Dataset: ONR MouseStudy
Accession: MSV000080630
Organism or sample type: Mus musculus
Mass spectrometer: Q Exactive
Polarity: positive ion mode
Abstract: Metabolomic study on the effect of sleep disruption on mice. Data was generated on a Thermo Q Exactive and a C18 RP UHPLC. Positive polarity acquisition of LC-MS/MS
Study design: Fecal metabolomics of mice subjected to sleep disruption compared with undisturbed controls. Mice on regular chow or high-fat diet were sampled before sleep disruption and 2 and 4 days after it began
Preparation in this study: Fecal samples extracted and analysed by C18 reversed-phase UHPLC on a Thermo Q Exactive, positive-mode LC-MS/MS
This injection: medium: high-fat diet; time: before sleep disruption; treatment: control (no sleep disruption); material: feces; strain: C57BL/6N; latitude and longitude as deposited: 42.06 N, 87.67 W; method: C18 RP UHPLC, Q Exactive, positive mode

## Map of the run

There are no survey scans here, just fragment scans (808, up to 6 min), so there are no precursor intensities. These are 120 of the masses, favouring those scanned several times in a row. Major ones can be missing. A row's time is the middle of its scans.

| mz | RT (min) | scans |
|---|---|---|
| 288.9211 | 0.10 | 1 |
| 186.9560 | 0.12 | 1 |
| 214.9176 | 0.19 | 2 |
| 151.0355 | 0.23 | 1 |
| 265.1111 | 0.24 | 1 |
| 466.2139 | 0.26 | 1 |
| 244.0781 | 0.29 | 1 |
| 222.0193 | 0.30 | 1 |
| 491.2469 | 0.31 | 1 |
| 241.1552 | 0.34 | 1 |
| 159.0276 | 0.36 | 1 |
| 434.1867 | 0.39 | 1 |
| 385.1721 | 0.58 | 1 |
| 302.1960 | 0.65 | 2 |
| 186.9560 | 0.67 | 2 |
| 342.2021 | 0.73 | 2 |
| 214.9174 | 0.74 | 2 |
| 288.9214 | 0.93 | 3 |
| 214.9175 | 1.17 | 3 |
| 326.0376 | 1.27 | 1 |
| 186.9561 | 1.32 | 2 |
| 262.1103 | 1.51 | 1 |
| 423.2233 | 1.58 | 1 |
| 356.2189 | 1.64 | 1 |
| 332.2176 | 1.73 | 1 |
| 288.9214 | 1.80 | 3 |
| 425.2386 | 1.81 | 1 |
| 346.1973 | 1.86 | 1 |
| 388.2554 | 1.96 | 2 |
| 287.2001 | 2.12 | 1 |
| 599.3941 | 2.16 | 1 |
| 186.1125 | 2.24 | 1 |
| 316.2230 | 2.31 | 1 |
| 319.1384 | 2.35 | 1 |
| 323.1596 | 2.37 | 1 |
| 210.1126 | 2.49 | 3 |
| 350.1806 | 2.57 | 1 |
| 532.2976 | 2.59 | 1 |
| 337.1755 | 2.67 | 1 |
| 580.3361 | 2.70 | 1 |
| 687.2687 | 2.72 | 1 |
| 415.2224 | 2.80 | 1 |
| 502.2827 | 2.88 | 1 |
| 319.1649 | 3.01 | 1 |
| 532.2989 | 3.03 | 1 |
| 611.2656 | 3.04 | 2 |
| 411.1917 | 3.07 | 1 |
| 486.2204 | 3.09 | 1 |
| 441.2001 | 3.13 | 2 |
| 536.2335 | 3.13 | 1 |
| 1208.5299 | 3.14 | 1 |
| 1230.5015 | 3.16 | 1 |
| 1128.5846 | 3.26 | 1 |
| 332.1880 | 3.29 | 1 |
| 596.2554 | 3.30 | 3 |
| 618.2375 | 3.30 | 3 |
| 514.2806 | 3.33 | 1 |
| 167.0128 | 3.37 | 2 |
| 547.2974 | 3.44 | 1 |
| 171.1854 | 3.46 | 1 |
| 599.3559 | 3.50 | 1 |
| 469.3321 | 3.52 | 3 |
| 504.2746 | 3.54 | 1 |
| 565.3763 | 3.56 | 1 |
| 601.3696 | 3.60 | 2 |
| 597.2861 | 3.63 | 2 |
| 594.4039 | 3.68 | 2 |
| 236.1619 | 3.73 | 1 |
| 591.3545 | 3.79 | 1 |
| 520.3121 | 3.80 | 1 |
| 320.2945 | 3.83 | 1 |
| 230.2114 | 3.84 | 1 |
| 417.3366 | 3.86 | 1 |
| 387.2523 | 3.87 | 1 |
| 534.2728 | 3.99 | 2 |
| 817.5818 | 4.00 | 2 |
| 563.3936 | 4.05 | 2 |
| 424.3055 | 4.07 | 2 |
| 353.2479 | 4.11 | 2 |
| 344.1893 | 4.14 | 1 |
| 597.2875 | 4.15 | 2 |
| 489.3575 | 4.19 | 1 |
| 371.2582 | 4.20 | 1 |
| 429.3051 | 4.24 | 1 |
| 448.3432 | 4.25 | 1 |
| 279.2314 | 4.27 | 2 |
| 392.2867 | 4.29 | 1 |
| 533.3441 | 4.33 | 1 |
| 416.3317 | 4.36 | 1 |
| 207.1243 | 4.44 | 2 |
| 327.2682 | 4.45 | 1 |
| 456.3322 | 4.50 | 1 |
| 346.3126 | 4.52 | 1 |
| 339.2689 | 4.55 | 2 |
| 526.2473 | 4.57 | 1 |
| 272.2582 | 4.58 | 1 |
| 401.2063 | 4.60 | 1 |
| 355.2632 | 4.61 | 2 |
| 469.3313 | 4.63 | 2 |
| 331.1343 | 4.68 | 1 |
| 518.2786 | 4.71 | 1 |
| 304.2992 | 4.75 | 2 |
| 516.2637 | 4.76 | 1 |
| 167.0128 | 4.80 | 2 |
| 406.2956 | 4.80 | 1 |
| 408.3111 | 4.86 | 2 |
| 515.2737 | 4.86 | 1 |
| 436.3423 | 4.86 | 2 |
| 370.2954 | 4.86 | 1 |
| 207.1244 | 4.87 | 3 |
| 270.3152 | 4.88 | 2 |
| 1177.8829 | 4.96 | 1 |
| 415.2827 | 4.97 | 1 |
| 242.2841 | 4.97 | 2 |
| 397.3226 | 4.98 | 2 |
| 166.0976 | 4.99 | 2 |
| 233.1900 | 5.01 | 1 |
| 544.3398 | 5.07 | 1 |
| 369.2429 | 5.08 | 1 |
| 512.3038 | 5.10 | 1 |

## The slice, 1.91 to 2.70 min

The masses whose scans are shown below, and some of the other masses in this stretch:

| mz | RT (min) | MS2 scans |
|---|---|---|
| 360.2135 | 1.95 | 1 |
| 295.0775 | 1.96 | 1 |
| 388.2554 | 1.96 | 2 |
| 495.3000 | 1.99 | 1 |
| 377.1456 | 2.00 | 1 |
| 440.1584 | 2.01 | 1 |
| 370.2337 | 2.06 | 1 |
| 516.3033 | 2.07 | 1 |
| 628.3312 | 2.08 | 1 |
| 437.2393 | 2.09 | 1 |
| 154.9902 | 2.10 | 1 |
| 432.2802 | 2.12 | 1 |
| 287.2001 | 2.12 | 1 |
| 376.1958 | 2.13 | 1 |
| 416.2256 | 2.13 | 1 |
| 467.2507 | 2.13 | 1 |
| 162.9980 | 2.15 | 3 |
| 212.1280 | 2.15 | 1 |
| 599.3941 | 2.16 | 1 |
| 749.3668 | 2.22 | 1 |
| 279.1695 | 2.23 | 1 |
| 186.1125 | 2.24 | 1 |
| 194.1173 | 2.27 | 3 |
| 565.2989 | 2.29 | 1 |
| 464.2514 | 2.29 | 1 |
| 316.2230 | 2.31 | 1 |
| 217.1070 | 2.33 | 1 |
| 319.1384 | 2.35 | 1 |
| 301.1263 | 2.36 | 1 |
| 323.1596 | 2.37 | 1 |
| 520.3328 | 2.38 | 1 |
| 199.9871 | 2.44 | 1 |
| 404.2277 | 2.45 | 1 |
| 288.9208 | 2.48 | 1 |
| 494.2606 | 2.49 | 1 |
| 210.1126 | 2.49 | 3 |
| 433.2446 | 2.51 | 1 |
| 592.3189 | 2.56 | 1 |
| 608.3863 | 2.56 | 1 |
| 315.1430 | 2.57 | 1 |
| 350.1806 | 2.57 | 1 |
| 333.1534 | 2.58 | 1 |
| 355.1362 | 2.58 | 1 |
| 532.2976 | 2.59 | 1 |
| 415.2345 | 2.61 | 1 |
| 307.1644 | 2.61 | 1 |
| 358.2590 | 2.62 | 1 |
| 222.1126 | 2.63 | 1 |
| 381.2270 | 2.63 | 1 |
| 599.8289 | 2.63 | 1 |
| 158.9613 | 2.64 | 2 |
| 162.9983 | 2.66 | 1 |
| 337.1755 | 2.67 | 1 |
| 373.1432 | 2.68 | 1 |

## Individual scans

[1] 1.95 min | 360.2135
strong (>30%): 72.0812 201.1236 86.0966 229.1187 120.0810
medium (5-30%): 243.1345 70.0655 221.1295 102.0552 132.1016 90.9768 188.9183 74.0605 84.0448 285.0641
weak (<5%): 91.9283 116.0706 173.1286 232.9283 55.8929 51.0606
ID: Best ion formula, uncertain: C16H30N3O6+. This spectrum alone may not be enough to confirm it.
Assigned peaks: m/z 243.1345 C11H19N2O4+ | m/z 229.1187 C10H17N2O4+ | m/z 201.1236 C9H17N2O3+ | m/z 173.1286 C8H17N2O2+ | m/z 132.1016 C6H14NO2+ | m/z 120.0810 C8H10N+ | m/z 116.0706 C5H10NO2+ | m/z 102.0552 C4H8NO2+ | m/z 86.0966 C5H12N+ | m/z 84.0448 C4H6NO+ | m/z 74.0605 C3H8NO+ | m/z 72.0812 C4H10N+ | m/z 70.0655 C4H8N+

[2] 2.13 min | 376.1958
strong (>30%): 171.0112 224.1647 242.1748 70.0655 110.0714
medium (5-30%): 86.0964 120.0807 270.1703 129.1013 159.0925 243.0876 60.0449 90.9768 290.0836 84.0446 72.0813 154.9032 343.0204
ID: Small ions: 120.0807 C8H10N+, 110.0714 C5H8N3+, 86.0964 C5H12N+, 84.0446 C4H6NO+, 72.0813 C4H10N+, 70.0655 C4H8N+, 60.0449 C2H6NO+. Formula: undetermined. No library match.

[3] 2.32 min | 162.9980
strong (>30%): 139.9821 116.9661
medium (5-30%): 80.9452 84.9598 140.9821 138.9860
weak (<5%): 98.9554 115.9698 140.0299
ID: Reads as inorganic or metal-containing ion.

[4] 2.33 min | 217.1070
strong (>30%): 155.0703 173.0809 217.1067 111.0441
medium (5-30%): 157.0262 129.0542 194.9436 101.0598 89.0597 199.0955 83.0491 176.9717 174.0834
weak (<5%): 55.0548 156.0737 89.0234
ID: Tentatively Lactone G (AA-DEG), O=C1CCCCC(=O)OCCOCCO1 (C10H16O5, [M+H]+).
Possible structures for C10H16O5 [M+H]+ (probability): 62% Lactone G (AA-DEG), O=C1CCCCC(=O)OCCOCCO1 | 38% not listed
Assigned peaks: m/z 217.1067 precursor | m/z 173.0809 C8H13O4+ loss of C2H4O | m/z 155.0703 C8H11O3+ loss of C2H6O2 | m/z 129.0542 C6H9O3+ loss of C4H8O2 | m/z 111.0441 C6H7O2+ | m/z 101.0598 C5H9O2+ | m/z 89.0597 C4H9O2+ | m/z 83.0491 C5H7O+ | m/z 55.0548 C4H7+

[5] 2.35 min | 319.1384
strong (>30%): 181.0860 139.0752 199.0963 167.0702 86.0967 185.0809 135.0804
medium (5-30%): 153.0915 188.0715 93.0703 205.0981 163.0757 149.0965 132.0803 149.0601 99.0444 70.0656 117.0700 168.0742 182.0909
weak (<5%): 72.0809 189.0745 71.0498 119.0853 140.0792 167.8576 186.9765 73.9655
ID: Mass differences fit C6H12O6 to 139.0752. Small ions: 153.0915 C9H13O2+, 149.0965 C10H13O+, 132.0803 C9H10N+, 117.0700 C9H9+, 99.0444 C5H7O2+, 93.0703 C7H9+, 86.0967 C5H12N+, 70.0656 C4H8N+. Formula: undetermined. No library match.

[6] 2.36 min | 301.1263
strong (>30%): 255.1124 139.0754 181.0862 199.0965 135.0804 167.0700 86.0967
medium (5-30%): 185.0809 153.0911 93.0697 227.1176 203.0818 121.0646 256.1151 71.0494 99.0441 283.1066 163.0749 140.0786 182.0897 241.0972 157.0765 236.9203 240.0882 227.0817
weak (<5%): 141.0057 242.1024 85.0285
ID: Small ions: 157.0765 C10H9N2+, 99.0441 C5H7O2+, 93.0697 C7H9+, 86.0967 C5H12N+, 71.0494 C4H7O+. Formula: undetermined. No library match.

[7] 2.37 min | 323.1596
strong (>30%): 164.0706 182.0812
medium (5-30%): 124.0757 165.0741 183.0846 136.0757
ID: Best ion formula, uncertain: C16H23N2O5+.
Assigned peaks: m/z 182.0812 C9H12NO3+ | m/z 164.0706 C9H10NO2+ | m/z 136.0757 C8H10NO+ | m/z 124.0757 C7H10NO+

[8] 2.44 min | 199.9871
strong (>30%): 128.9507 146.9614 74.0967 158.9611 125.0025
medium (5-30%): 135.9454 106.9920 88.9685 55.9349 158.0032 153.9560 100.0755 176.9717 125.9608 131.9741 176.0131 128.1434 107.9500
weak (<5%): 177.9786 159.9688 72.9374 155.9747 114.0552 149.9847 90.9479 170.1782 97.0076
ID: Reads as inorganic or metal-containing ion.

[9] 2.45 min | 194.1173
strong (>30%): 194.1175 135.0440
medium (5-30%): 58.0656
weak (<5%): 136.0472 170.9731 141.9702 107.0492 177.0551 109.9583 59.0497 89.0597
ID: Tentatively (4-carboxyphenyl)methyl-trimethylazanium, C[N+](C)(C)Cc1ccc(C(=O)O)cc1 (C11H16NO2, [M]+).
Possible structures for C11H16NO2 [M]+ (probability): 56% (4-carboxyphenyl)methyl-trimethylazanium, C[N+](C)(C)Cc1ccc(C(=O)O)cc1 | 6% (3-carboxyphenyl)methyl-trimethylazanium, C[N+](C)(C)Cc1cccc(C(=O)O)c1 | 38% not listed
Assigned peaks: m/z 194.1175 precursor | m/z 135.0440 C8H7O2+ loss of C3H9N | m/z 58.0656 C3H8N+

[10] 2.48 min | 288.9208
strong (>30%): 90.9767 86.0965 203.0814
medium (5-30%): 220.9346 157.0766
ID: Small ions: 86.0965 C5H12N+. Formula: undetermined. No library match.

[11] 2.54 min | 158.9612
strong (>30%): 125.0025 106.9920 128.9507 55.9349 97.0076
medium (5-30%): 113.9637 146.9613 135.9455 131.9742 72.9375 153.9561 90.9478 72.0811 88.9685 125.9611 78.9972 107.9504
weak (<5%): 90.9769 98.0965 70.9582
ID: Reads as inorganic or metal-containing ion.

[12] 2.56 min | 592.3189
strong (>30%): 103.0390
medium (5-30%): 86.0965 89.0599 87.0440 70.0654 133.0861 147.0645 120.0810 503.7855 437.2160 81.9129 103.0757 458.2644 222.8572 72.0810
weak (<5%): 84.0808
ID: Small ions: 133.0861 C6H13O3+, 120.0810 C8H10N+, 103.0757 C5H11O2+, 103.0390 C4H7O3+, 89.0599 C4H9O2+, 87.0440 C4H7O2+, 86.0965 C5H12N+, 72.0810 C4H10N+, 70.0654 C4H8N+. Formula: undetermined. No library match.

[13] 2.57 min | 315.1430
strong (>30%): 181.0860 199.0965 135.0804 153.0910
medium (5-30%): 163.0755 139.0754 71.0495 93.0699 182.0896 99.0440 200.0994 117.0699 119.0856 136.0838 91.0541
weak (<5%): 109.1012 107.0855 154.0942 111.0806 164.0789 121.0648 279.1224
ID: Best ion formula, uncertain: C15H23O7+. Another ion of the same compound would help confirm this.
Assigned peaks: m/z 199.0965 C10H15O4+ | m/z 181.0860 C10H13O3+ | m/z 163.0755 C10H11O2+ | m/z 153.0910 C9H13O2+ | m/z 139.0754 C8H11O2+ | m/z 135.0804 C9H11O+ | m/z 119.0856 C9H11+ | m/z 117.0699 C9H9+ | m/z 111.0806 C7H11O+ | m/z 109.1012 C8H13+ | m/z 107.0855 C8H11+ | m/z 99.0440 C5H7O2+ | m/z 93.0699 C7H9+ | m/z 91.0541 C7H7+ | m/z 71.0495 C4H7O+

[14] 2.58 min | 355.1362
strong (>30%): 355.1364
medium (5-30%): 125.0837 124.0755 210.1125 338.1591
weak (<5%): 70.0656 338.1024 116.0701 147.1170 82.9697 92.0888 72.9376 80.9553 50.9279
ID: Small ions: 147.1170 C11H15+, 116.0701 C5H10NO2+, 70.0656 C4H8N+. Formula: undetermined. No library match.

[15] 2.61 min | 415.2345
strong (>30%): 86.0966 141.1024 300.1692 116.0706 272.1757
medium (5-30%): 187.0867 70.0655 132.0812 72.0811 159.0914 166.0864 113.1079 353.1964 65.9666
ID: [M+H]+ of C22H30N4O4; a weak lead is CC(C)CC(N)C(=O)NC(Cc1c[nH]c2ccccc12)C(=O)N1CCCC1C(=O)O or something close to it. Likely class: Carboxylic acids and derivatives.
Possible structures for C22H30N4O4 [M+H]+ (probability): 35% CC(C)CC(N)C(=O)NC(Cc1c[nH]c2ccccc12)C(=O)N1CCCC1C(=O)O | 6% CCC(C)C(N)C(=O)NC(Cc1c[nH]c2ccccc12)C(=O)N1CCCC1C(=O)O | 3% CCC(C)C(NC(=O)C(N)Cc1c[nH]c2ccccc12)C(=O)N1CCCC1C(=O)O | 56% not listed
Assigned peaks: m/z 353.1964 C20H25N4O2+ loss of C2H6O2 | m/z 272.1757 C16H22N3O+ | m/z 187.0867 C11H11N2O+ | m/z 166.0864 C9H12NO2+ | m/z 159.0914 C10H11N2+ | m/z 141.1024 C7H13N2O+ | m/z 132.0812 C9H10N+ | m/z 116.0706 C5H10NO2+ | m/z 113.1079 C6H13N2+ | m/z 86.0966 C5H12N+ | m/z 72.0811 C4H10N+ | m/z 70.0655 C4H8N+

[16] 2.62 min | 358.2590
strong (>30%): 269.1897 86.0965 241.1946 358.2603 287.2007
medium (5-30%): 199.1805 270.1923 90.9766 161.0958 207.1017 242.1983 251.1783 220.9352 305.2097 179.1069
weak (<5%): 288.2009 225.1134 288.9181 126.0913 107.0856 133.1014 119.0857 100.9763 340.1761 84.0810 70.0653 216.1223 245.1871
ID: Small ions: 86.0965 C5H12N+. Tentative formulas, best first: C19H36NO5+ 0.39. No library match.

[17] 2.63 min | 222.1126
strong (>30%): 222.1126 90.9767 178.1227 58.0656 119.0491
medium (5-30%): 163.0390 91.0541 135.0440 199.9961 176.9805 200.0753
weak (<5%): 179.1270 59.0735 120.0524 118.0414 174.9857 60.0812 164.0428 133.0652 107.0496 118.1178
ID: Composition C12H16NO3+; not identified further.
Possible structures for C12H16NO3 [M]+ (probability): 9% C[N+](C)(C)CC(=O)c1ccc(C(=O)O)cc1 (in silico) | 7% C[N+](C)(C)C(C(=O)O)C(=O)c1ccccc1 (in silico) | 84% not listed
Assigned peaks: m/z 222.1126 precursor | m/z 178.1227 C11H16NO+ loss of CO2 | m/z 163.0390 C9H7O3+ loss of C3H9N | m/z 135.0440 C8H7O2+ loss of C4H9NO | m/z 133.0652 C9H9O+ loss of C3H7NO2 | m/z 119.0491 C8H7O+ | m/z 91.0541 C7H7+ | m/z 60.0812 C3H10N+ | m/z 58.0656 C3H8N+

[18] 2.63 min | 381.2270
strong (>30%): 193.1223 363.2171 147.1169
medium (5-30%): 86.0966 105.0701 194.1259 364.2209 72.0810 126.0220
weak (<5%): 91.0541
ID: Mass differences fit H2O to 363.2171. Small ions: 147.1169 C11H15+, 105.0701 C8H9+, 86.0966 C5H12N+, 72.0810 C4H10N+. Formula: undetermined. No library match.

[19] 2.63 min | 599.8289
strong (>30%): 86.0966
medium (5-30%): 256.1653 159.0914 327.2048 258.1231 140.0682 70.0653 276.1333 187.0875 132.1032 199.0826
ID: Small ions: 159.0914 C10H11N2+, 86.0966 C5H12N+, 70.0653 C4H8N+. Formula: undetermined. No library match.

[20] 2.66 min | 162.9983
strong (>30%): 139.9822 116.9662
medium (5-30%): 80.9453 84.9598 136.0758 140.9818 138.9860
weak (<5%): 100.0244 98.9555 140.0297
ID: Reads as inorganic or metal-containing ion.

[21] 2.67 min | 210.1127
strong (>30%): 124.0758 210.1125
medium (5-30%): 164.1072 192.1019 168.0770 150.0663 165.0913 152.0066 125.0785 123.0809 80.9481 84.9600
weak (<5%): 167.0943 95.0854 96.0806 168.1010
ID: Likely formula C11H15NO3 ([M+H]+, ion C11H16NO3+).
Assigned peaks: m/z 210.1125 precursor | m/z 192.1019 C11H14NO2+ loss of H2O | m/z 165.0913 C10H13O2+ loss of CH3NO | m/z 164.1072 C10H14NO+ loss of CH2O2 | m/z 124.0758 C7H10NO+ loss of C4H6O2 | m/z 123.0809 C8H11O+ loss of C3H5NO2 | m/z 95.0854 C7H11+

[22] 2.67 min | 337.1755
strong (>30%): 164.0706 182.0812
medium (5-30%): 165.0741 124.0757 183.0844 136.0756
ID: Tentative formulas, best first: C17H25N2O5+ 0.60. Under C17H25N2O5+: peaks explained: 182.0812 C9H12NO3+, 164.0706 C9H10NO2+, 136.0756 C8H10NO+, 124.0757 C7H10NO+. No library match.

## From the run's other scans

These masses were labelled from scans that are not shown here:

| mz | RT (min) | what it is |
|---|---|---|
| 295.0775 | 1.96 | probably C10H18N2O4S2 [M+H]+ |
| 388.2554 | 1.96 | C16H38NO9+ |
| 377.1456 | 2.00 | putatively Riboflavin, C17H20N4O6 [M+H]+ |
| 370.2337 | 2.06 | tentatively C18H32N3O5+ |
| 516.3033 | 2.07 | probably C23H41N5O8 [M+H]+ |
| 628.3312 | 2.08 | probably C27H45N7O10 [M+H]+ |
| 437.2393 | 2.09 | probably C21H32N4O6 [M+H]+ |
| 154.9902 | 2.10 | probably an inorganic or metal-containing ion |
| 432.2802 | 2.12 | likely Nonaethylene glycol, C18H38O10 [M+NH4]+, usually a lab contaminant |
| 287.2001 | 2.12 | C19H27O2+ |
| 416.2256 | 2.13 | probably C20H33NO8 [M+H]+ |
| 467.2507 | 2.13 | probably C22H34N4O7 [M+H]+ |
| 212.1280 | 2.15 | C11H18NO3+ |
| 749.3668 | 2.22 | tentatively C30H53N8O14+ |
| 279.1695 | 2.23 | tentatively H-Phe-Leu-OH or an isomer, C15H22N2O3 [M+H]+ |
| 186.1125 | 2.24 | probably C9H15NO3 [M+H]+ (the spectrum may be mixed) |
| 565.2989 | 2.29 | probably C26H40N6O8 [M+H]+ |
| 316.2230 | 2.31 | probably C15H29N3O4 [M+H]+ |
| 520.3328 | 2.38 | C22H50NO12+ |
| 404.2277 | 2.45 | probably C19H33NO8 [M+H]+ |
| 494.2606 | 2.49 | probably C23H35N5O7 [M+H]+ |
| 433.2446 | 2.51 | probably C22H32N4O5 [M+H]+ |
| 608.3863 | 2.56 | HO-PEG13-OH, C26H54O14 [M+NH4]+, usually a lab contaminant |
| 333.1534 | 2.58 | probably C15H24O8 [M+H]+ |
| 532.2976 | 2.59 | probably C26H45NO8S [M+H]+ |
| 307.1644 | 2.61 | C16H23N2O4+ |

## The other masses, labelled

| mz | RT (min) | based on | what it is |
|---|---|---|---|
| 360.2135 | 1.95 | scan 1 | tentatively C16H30N3O6+ |
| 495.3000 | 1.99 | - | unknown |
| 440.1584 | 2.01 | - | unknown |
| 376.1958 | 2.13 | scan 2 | unknown |
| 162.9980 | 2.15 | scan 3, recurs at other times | probably an inorganic or metal-containing ion (perhaps background, or a peak's tail) |
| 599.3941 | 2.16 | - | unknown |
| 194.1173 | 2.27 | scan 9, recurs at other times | tentatively (4-carboxyphenyl)methyl-trimethylazanium, C11H16NO2 [M]+, usually a lab contaminant (perhaps background, or a peak's tail) |
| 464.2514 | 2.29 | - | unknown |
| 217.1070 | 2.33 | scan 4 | tentatively Lactone G (AA-DEG), C10H16O5 [M+H]+, usually a lab contaminant |
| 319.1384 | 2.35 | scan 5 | unknown |
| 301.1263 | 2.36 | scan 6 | unknown |
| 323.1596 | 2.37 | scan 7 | tentatively C16H23N2O5+ |
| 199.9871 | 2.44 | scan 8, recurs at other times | probably an inorganic or metal-containing ion (perhaps background, or a peak's tail) |
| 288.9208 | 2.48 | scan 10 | unknown |
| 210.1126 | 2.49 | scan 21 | probably C11H15NO3 [M+H]+ |
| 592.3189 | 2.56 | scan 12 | unknown |
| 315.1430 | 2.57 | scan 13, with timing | probably [M+H-H2O]+ of the molecule that gives 333.1534 (C15H24O8) |
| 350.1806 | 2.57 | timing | probably [M+NH4]+ of the molecule that gives 333.1534 (C15H24O8) |
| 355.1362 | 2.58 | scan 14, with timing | probably [M+Na]+ of the molecule that gives 333.1534 (C15H24O8) |
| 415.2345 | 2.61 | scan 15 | tentatively CC(C)CC(N)C(=O)NC(Cc1c[nH]c2ccccc12)C(=O)N1CCCC1C(=O)O or an isomer, C22H30N4O4 [M+H]+ |
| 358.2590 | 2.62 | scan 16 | unknown |
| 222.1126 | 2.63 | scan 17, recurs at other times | C12H16NO3+ (perhaps background, or a peak's tail) |
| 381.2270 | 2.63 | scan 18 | unknown |
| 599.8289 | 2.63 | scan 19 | unknown |
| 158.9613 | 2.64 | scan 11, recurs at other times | probably an inorganic or metal-containing ion (perhaps background, or a peak's tail) |
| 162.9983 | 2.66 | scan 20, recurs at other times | probably an inorganic or metal-containing ion (perhaps background, or a peak's tail) |
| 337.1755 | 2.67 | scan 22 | unknown |
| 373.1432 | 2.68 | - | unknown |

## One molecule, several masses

- At 2.58 min, 4 masses probably come from one molecule, C15H24O8: 333.1534 [M+H]+, 355.1362 [M+Na]+, 350.1806 [M+NH4]+ and 315.1430 [M+H-H2O]+.